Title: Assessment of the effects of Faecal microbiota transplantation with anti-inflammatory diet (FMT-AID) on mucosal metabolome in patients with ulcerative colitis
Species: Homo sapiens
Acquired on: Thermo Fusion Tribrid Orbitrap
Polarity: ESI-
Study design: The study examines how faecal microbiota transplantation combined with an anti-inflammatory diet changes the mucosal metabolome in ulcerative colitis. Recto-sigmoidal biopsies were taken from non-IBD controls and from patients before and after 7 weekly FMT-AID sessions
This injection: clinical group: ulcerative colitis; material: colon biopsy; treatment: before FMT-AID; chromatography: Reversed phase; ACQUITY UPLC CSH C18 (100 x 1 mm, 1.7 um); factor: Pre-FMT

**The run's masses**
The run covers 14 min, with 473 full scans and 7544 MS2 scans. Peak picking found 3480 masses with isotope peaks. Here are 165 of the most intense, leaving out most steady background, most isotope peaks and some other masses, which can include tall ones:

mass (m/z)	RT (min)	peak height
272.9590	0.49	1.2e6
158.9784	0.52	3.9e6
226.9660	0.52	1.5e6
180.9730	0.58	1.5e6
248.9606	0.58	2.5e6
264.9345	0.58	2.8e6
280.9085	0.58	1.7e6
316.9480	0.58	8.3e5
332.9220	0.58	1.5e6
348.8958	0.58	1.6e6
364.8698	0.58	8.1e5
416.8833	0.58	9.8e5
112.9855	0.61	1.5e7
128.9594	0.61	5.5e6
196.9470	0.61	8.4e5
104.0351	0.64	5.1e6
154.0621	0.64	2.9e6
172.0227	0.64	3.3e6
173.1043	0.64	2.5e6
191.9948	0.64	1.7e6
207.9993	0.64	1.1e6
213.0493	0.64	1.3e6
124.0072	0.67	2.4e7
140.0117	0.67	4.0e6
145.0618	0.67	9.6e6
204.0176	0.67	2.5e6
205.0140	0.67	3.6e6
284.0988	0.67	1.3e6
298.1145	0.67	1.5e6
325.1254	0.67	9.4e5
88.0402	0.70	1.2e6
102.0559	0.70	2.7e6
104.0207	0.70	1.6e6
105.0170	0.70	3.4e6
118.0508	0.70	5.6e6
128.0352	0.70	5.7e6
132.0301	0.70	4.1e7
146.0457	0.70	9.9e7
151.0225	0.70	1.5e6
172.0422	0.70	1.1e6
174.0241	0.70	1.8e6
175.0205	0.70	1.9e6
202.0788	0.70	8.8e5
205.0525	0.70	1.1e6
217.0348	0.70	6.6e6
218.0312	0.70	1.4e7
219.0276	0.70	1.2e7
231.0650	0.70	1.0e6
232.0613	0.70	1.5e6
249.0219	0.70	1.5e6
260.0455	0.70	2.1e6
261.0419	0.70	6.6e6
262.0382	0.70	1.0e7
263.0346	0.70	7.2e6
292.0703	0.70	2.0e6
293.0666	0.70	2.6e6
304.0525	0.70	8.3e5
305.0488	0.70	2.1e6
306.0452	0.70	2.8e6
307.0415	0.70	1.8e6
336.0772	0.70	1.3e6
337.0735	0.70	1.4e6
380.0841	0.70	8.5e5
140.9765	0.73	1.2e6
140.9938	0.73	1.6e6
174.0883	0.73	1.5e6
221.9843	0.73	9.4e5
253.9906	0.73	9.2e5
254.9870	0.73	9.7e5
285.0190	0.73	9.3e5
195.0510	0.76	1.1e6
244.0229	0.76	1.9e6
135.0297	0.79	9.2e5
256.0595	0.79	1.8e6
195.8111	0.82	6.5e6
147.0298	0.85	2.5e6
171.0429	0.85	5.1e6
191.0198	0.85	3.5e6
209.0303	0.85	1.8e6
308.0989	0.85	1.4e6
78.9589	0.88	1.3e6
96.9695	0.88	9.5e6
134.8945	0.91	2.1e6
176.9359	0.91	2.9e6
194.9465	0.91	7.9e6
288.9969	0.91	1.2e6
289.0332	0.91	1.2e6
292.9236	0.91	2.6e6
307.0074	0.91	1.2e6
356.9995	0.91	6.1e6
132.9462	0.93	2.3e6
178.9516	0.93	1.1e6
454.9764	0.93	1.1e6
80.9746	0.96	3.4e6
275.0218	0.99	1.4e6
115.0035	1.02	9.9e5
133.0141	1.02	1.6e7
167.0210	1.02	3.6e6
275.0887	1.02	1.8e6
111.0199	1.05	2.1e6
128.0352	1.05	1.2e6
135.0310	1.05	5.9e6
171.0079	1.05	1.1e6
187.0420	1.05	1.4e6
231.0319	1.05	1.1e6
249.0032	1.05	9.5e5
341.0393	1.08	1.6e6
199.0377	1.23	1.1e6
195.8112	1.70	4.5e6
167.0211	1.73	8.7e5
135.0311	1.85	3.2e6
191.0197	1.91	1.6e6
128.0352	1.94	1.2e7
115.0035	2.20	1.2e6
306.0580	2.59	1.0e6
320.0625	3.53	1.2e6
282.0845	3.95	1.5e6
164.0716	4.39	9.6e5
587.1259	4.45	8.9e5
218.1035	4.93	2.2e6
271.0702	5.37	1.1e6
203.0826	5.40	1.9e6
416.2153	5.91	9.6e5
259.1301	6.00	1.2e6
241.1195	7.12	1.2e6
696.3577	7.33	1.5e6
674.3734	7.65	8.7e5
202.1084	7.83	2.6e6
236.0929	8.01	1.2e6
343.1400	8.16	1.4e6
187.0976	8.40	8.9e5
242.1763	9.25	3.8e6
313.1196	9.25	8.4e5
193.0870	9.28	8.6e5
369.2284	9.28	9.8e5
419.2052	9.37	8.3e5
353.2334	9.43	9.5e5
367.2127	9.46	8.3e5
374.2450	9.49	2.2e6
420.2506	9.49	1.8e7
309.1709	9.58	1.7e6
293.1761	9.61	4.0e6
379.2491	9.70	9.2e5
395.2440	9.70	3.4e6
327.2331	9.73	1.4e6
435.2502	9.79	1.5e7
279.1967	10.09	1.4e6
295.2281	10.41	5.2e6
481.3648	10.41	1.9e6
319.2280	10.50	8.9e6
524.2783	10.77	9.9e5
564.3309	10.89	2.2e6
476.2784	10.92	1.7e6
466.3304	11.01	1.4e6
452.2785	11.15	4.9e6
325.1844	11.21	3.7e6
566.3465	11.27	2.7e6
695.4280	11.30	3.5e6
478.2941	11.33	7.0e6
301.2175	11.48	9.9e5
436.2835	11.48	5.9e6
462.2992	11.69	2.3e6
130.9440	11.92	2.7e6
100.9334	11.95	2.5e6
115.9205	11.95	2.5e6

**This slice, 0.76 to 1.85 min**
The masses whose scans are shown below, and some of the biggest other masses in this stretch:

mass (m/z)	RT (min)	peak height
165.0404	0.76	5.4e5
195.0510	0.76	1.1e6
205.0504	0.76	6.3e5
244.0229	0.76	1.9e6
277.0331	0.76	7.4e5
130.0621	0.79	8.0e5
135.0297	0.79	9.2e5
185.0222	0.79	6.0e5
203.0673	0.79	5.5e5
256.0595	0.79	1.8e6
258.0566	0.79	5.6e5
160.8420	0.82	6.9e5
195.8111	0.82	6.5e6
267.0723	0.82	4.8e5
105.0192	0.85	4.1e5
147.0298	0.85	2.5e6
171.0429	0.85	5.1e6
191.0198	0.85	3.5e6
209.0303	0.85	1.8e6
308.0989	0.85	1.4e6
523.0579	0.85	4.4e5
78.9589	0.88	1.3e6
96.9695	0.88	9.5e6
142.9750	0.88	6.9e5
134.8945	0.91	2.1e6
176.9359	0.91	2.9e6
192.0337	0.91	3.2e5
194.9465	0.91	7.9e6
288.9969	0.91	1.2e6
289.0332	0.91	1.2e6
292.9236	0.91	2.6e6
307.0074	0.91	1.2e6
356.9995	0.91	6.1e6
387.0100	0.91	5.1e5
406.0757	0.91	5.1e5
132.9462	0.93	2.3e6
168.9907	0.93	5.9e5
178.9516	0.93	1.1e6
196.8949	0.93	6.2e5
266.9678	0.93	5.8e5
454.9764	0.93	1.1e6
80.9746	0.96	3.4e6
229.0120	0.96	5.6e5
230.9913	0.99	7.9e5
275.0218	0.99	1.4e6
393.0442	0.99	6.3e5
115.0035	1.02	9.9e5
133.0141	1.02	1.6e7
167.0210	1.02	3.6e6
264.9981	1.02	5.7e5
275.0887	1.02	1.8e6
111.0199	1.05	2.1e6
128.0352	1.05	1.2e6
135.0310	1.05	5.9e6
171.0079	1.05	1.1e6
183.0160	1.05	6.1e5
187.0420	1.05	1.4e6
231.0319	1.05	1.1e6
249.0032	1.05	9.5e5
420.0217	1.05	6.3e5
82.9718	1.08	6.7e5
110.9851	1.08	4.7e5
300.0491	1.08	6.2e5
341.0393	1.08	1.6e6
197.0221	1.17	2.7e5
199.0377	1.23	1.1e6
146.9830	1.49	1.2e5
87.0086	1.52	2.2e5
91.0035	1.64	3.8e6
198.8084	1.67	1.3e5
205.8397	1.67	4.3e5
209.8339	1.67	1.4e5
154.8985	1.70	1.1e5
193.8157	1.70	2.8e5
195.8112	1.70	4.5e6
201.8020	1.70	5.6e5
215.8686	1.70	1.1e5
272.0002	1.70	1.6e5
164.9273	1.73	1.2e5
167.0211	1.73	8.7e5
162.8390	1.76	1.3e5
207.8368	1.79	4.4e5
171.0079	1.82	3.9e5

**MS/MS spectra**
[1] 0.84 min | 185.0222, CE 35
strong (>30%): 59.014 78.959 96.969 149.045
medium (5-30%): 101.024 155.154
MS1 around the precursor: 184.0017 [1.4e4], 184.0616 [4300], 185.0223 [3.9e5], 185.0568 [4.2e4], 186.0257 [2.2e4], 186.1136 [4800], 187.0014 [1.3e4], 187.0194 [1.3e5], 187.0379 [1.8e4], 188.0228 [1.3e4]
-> Likely inorganic or metal-containing ion. Confidence 0.80.

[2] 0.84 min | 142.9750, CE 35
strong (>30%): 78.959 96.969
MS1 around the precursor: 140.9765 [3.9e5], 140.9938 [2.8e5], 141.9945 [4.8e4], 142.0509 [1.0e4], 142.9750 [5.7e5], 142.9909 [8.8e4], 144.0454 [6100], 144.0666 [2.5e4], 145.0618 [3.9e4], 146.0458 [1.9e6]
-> Best ion formula, uncertain: CH4O6P-. Confidence 0.87.
Assigned peaks:
  96.969 H2O4P- (loss of CH2O2)
  78.959 O3P- (loss of CH2O2 + H2O)

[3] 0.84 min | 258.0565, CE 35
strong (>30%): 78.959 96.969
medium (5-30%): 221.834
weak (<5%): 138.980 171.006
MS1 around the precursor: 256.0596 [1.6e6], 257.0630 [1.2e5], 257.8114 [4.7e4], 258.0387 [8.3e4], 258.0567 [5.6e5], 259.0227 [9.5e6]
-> [M+Cl]- of C8H15NO6; a weak lead is N-acetylglucosamine, CC(=O)NC1C(O)OC(CO)C(O)C1O or something close to it. Confidence 0.59. Likely class: Organooxygen compounds. The selected precursor is its M+2 isotope peak.

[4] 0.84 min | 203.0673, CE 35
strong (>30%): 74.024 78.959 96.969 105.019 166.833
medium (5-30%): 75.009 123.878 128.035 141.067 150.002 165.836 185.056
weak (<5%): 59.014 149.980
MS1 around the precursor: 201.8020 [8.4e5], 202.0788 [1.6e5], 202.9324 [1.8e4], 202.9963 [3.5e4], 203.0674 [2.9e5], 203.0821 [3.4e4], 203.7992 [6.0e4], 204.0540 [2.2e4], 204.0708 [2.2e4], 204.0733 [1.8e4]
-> C7H11N2O5-; most likely C7H12N2O5 as [M-H]-. No structure assigned. Much of the strong signal is not assigned to this ion.

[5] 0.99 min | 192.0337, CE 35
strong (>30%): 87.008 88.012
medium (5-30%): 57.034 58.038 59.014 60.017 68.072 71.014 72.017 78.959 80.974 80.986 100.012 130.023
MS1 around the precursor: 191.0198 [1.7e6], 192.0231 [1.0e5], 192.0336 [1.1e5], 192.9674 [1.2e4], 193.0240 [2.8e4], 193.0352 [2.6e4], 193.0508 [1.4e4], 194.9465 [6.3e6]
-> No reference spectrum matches. Formula: undetermined.

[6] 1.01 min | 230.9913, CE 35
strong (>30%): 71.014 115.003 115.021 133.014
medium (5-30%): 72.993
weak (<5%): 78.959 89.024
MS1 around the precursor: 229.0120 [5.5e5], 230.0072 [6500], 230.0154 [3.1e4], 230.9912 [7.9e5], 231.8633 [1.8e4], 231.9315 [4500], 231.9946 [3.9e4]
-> C4H8O9P-; most likely C4H9O9P as [M-H]-. No structure assigned. Confidence 0.85.
Assigned peaks:
  133.014 C4H5O5- (loss of H3PO4)
  115.003 C4H3O4-
  72.993 C2HO3- (loss of C2H7O6P)
  71.014 C3H3O2- (loss of CH5O7P)

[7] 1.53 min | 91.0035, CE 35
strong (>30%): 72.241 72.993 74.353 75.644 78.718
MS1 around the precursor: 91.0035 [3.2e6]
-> The ion is C2H3O4-. A better scan would help confirm this. Much of the strong signal is not assigned to this ion.

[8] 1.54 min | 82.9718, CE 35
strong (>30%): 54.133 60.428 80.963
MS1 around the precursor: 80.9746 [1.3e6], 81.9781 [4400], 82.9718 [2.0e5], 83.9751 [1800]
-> Likely inorganic or metal-containing ion. A better scan would help confirm this. Confidence 0.78.

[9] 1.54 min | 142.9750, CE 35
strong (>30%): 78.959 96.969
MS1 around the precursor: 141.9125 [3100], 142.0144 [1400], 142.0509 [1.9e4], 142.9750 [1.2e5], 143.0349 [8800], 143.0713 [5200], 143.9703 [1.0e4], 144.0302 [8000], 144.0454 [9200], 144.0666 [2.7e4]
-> Best ion formula, uncertain: CH4O6P-. Confidence 0.87.
Assigned peaks:
  96.969 H2O4P- (loss of CH2O2)
  78.959 O3P- (loss of CH2O2 + H2O)

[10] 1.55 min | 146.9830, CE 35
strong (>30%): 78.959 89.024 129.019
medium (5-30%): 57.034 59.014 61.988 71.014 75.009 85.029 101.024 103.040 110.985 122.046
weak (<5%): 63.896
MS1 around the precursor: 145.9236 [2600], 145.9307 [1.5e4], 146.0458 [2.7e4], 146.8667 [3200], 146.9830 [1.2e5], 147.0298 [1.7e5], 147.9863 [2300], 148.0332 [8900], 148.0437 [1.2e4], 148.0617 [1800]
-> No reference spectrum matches. Formula: undetermined. The spectrum may be mixed.

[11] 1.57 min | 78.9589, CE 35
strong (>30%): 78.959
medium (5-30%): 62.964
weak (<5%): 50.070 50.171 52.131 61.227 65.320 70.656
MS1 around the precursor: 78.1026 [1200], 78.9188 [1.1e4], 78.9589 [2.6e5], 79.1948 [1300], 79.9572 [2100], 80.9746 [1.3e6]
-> This mass peaks at the same time as that of scan 2, whose fragments include this mass, so it may be a piece broken off in the ion source. Going by this scan only: The ion is O3P-. May be an in-source fragment.

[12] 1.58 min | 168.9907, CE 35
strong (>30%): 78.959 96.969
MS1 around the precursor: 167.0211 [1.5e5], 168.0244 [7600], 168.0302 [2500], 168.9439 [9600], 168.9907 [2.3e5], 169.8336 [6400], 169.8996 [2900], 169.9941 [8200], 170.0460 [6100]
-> [M-H]- of C3H7O6P; best candidate, uncertain: Glyceraldehyde 3-phosphate, O=CC(O)COP(=O)(O)O. Confidence 0.61.
Assigned peaks:
  96.969 H2O4P- (loss of C3H4O2)
  78.959 O3P- (loss of C3H6O3)
Possible structures for C3H7O6P [M-H]- (probability):
  0.61 Glyceraldehyde 3-phosphate, O=CC(O)COP(=O)(O)O
  0.39 none of these

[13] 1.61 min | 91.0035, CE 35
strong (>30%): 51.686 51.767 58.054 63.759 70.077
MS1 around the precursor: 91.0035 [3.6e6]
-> The ion is C2H3O4-. A better scan would help confirm this. Much of the strong signal is not assigned to this ion.

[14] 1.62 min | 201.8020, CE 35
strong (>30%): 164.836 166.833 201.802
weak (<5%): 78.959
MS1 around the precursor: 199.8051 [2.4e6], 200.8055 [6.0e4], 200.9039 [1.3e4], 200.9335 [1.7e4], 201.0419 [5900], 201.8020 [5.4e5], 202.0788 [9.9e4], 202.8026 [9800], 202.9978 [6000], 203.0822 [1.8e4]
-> Likely inorganic or metal-containing ion. Confidence 0.80.

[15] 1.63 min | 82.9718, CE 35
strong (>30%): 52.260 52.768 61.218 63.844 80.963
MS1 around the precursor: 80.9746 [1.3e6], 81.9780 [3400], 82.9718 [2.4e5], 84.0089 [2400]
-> Likely inorganic or metal-containing ion. A better scan would help confirm this. Confidence 0.78.

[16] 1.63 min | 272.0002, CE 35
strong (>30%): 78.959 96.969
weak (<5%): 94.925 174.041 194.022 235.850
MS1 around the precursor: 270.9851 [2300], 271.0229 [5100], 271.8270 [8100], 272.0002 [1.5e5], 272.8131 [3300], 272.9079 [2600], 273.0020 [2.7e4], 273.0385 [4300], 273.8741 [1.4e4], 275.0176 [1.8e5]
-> C6H11NO7PS-; most likely C6H12NO7PS as [M-H]-. No structure assigned. Confidence 0.85.
Assigned peaks:
  194.022 C5H9NO5P- (loss of CH2O2S)
  96.969 H2O4P- (loss of C6H9NO3S)
  78.959 O3P- (loss of C6H11NO4S)

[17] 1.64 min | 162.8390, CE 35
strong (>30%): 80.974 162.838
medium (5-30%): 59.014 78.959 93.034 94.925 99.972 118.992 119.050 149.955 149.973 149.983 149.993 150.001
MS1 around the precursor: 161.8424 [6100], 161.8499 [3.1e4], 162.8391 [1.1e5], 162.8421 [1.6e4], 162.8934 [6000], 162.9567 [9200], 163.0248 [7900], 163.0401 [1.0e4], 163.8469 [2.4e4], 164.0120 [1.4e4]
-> Likely inorganic or metal-containing ion. Confidence 0.80.

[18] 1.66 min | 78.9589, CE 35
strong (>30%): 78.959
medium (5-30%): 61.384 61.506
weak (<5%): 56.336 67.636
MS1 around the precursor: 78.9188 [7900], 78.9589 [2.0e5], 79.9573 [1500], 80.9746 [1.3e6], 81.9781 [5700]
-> This mass peaks at the same time as that of scan 2, which has this ion among its fragments, so it may be a piece broken off in the ion source. Without that clue: Best ion formula, uncertain: O3P-. May be an in-source fragment.

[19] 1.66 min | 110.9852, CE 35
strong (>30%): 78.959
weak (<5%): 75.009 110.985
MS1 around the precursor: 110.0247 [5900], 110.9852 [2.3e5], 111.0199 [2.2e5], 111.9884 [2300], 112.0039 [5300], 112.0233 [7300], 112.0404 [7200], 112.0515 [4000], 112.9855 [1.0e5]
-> Likely Methyl dihydrogen phosphate, COP(=O)(O)O (CH5O4P, [M-H]-). Confidence 0.75. The spectrum may be mixed.
Assigned peaks:
  110.985 CH4O4P- precursor
  78.959 O3P- metaphosphate
Possible structures for CH5O4P [M-H]- (probability):
  0.75 Methyl dihydrogen phosphate, COP(=O)(O)O
  0.25 none of these

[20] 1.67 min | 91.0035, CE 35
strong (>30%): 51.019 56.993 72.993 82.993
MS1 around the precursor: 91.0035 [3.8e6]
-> The ion is C2H3O4-. A better scan would help confirm this. Much of the strong signal is not assigned to this ion.

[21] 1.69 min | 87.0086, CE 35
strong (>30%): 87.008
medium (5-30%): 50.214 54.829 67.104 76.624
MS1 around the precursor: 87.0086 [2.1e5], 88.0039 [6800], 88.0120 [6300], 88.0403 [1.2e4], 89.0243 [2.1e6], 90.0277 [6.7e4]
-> Best ion formula, uncertain: C3H3O3-. Another ion of the same compound would help confirm this.

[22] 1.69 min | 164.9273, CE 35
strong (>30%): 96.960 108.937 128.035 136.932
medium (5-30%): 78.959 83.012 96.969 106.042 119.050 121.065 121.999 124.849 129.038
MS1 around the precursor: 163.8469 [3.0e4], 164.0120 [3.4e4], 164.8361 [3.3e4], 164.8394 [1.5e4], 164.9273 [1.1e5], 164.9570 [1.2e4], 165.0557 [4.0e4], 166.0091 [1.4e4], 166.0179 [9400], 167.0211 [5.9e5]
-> Likely inorganic or metal-containing ion. Confidence 0.80. The spectrum may be mixed.

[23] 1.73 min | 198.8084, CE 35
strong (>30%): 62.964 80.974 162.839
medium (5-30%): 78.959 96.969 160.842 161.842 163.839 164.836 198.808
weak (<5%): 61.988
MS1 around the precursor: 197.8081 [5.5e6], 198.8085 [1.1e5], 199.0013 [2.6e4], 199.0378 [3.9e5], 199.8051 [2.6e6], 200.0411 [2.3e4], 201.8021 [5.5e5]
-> Likely inorganic or metal-containing ion. Confidence 0.80. The spectrum may be mixed.

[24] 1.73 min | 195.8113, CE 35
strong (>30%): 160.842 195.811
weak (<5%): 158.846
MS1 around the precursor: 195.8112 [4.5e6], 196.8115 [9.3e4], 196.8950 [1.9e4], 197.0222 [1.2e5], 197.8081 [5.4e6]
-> Likely inorganic or metal-containing ion. Confidence 0.80.

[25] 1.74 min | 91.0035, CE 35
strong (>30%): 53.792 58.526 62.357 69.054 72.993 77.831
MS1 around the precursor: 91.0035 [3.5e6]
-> The ion is C2H3O4-. A better scan would help confirm this. Much of the strong signal is not assigned to this ion.

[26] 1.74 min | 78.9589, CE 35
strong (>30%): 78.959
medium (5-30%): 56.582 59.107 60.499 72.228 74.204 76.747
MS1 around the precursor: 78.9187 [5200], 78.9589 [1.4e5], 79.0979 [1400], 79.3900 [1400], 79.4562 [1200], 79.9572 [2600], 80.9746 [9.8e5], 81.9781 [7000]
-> This mass peaks at the same time as that of scan 2, whose fragments include this mass, so it may be a piece broken off in the ion source. Going by this scan only: The ion is O3P-. May be an in-source fragment.

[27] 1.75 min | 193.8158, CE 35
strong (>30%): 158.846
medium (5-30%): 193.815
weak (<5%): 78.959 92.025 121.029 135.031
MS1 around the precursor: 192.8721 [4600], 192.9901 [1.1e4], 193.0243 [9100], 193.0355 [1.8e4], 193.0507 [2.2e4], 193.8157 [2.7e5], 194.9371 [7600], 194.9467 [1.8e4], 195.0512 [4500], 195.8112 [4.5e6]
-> Likely inorganic or metal-containing ion. A better scan would help confirm this. Confidence 0.78.

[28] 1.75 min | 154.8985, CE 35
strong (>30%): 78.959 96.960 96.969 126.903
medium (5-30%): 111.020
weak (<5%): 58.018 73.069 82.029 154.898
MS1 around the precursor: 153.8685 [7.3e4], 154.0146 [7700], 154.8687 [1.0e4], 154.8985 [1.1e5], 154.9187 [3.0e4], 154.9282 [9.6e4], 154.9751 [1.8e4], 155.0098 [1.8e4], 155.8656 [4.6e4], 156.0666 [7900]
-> Likely inorganic or metal-containing ion. Confidence 0.80. The spectrum may be mixed.

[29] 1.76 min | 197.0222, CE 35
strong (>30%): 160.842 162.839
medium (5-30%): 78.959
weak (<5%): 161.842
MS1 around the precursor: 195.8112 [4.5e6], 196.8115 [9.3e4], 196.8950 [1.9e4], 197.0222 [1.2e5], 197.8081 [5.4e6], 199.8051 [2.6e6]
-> Likely inorganic or metal-containing ion. Confidence 0.80. The spectrum may be mixed.

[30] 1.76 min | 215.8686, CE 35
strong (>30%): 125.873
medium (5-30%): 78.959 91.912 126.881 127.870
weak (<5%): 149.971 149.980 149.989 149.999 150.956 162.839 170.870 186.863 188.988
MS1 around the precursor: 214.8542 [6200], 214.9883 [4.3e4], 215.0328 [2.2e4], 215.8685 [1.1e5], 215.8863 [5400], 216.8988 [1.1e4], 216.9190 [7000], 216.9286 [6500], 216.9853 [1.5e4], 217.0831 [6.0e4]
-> Likely inorganic or metal-containing ion. Confidence 0.80.

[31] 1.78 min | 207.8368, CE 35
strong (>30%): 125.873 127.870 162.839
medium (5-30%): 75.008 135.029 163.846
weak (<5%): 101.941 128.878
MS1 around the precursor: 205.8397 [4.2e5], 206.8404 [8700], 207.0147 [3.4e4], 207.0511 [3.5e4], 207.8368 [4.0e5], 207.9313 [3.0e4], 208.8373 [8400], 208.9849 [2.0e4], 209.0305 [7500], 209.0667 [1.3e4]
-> Likely inorganic or metal-containing ion. Confidence 0.80.

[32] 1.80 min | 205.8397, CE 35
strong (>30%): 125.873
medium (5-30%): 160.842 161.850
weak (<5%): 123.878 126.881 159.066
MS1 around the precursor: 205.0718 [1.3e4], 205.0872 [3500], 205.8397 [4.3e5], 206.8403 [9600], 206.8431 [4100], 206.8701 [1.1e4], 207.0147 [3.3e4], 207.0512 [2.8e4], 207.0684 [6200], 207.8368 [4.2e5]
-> Likely inorganic or metal-containing ion. Confidence 0.80.

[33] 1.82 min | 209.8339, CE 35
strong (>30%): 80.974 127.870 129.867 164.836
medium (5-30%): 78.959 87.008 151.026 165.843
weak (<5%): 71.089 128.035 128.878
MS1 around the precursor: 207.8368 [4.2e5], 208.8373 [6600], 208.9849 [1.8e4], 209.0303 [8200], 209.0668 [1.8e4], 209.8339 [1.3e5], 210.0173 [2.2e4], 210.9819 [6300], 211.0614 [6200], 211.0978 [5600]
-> Likely inorganic or metal-containing ion. Confidence 0.80.

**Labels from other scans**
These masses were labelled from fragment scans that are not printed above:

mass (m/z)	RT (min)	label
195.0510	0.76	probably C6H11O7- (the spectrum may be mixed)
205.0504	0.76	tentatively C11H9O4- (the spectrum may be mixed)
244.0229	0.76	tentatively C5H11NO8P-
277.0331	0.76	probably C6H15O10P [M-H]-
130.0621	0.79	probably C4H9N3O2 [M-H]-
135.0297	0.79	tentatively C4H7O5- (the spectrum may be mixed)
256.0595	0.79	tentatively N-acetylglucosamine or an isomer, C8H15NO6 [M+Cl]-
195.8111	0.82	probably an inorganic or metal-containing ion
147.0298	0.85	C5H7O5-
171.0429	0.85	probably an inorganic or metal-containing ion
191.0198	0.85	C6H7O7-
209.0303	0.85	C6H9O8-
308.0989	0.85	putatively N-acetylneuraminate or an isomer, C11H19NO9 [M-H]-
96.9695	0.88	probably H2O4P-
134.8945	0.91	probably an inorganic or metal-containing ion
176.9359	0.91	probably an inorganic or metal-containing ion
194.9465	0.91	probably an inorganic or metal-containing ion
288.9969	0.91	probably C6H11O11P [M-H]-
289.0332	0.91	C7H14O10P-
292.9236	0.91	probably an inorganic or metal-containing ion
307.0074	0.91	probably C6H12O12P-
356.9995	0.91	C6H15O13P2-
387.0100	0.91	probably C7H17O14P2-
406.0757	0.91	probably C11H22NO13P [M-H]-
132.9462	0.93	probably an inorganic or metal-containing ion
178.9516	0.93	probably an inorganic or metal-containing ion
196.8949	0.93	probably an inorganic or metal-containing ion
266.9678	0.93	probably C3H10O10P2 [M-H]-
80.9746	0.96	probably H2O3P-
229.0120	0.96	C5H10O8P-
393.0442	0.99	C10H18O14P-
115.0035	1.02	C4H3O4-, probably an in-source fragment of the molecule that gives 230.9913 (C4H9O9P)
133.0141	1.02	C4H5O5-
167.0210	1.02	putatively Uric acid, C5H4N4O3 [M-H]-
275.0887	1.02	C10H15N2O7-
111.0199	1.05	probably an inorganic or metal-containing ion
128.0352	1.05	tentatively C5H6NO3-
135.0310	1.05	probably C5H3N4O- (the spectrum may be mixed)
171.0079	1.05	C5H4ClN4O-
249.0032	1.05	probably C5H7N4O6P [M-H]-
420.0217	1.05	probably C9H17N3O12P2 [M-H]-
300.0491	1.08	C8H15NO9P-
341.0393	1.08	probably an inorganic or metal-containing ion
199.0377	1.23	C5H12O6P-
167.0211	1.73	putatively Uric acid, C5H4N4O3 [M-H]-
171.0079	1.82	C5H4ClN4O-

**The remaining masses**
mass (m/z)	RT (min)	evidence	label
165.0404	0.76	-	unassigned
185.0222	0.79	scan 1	probably an inorganic or metal-containing ion
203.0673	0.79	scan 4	probably C7H12N2O5 [M-H]- (the spectrum may be mixed)
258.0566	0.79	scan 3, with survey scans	probably an isotope peak of 256.0595
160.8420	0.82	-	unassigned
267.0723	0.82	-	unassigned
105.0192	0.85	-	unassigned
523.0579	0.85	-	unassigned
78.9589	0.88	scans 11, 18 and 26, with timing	O3P-, probably an in-source fragment of the molecule that gives 142.9750 (tentatively CH4O6P-)
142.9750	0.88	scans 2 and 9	tentatively CH4O6P-
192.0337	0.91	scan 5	unassigned
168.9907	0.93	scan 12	tentatively Glyceraldehyde 3-phosphate, C3H7O6P [M-H]-
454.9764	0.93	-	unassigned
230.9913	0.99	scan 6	probably C4H9O9P [M-H]-
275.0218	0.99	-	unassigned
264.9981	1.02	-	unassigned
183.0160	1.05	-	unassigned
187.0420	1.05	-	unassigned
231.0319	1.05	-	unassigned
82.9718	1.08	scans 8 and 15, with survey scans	probably an isotope peak of 80.9746
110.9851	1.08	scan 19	likely Methyl dihydrogen phosphate, CH5O4P [M-H]- (the spectrum may be mixed)
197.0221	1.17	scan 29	probably an inorganic or metal-containing ion
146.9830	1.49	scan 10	unassigned
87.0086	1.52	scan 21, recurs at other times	tentatively C3H3O3- (perhaps background, or a peak's tail)
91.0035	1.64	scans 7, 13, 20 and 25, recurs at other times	probably C2H3O4- (the spectrum may be mixed) (perhaps background, or a peak's tail)
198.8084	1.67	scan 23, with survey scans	probably an isotope peak of 195.8112
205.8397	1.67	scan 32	probably an inorganic or metal-containing ion
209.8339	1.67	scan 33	probably an inorganic or metal-containing ion
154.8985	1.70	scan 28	probably an inorganic or metal-containing ion
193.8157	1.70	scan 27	probably an inorganic or metal-containing ion
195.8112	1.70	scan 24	probably an inorganic or metal-containing ion
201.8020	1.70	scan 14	probably an inorganic or metal-containing ion
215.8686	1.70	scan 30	probably an inorganic or metal-containing ion
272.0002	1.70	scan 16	probably C6H12NO7PS [M-H]-
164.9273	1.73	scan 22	probably an inorganic or metal-containing ion
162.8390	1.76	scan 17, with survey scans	probably an isotope peak of 160.8420
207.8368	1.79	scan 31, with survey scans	probably an isotope peak of 205.8397

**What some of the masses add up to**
- At 0.99 min, 2 masses probably come from one molecule, C4H9O9P: 230.9913 [M-H]- and 115.0035 fragment.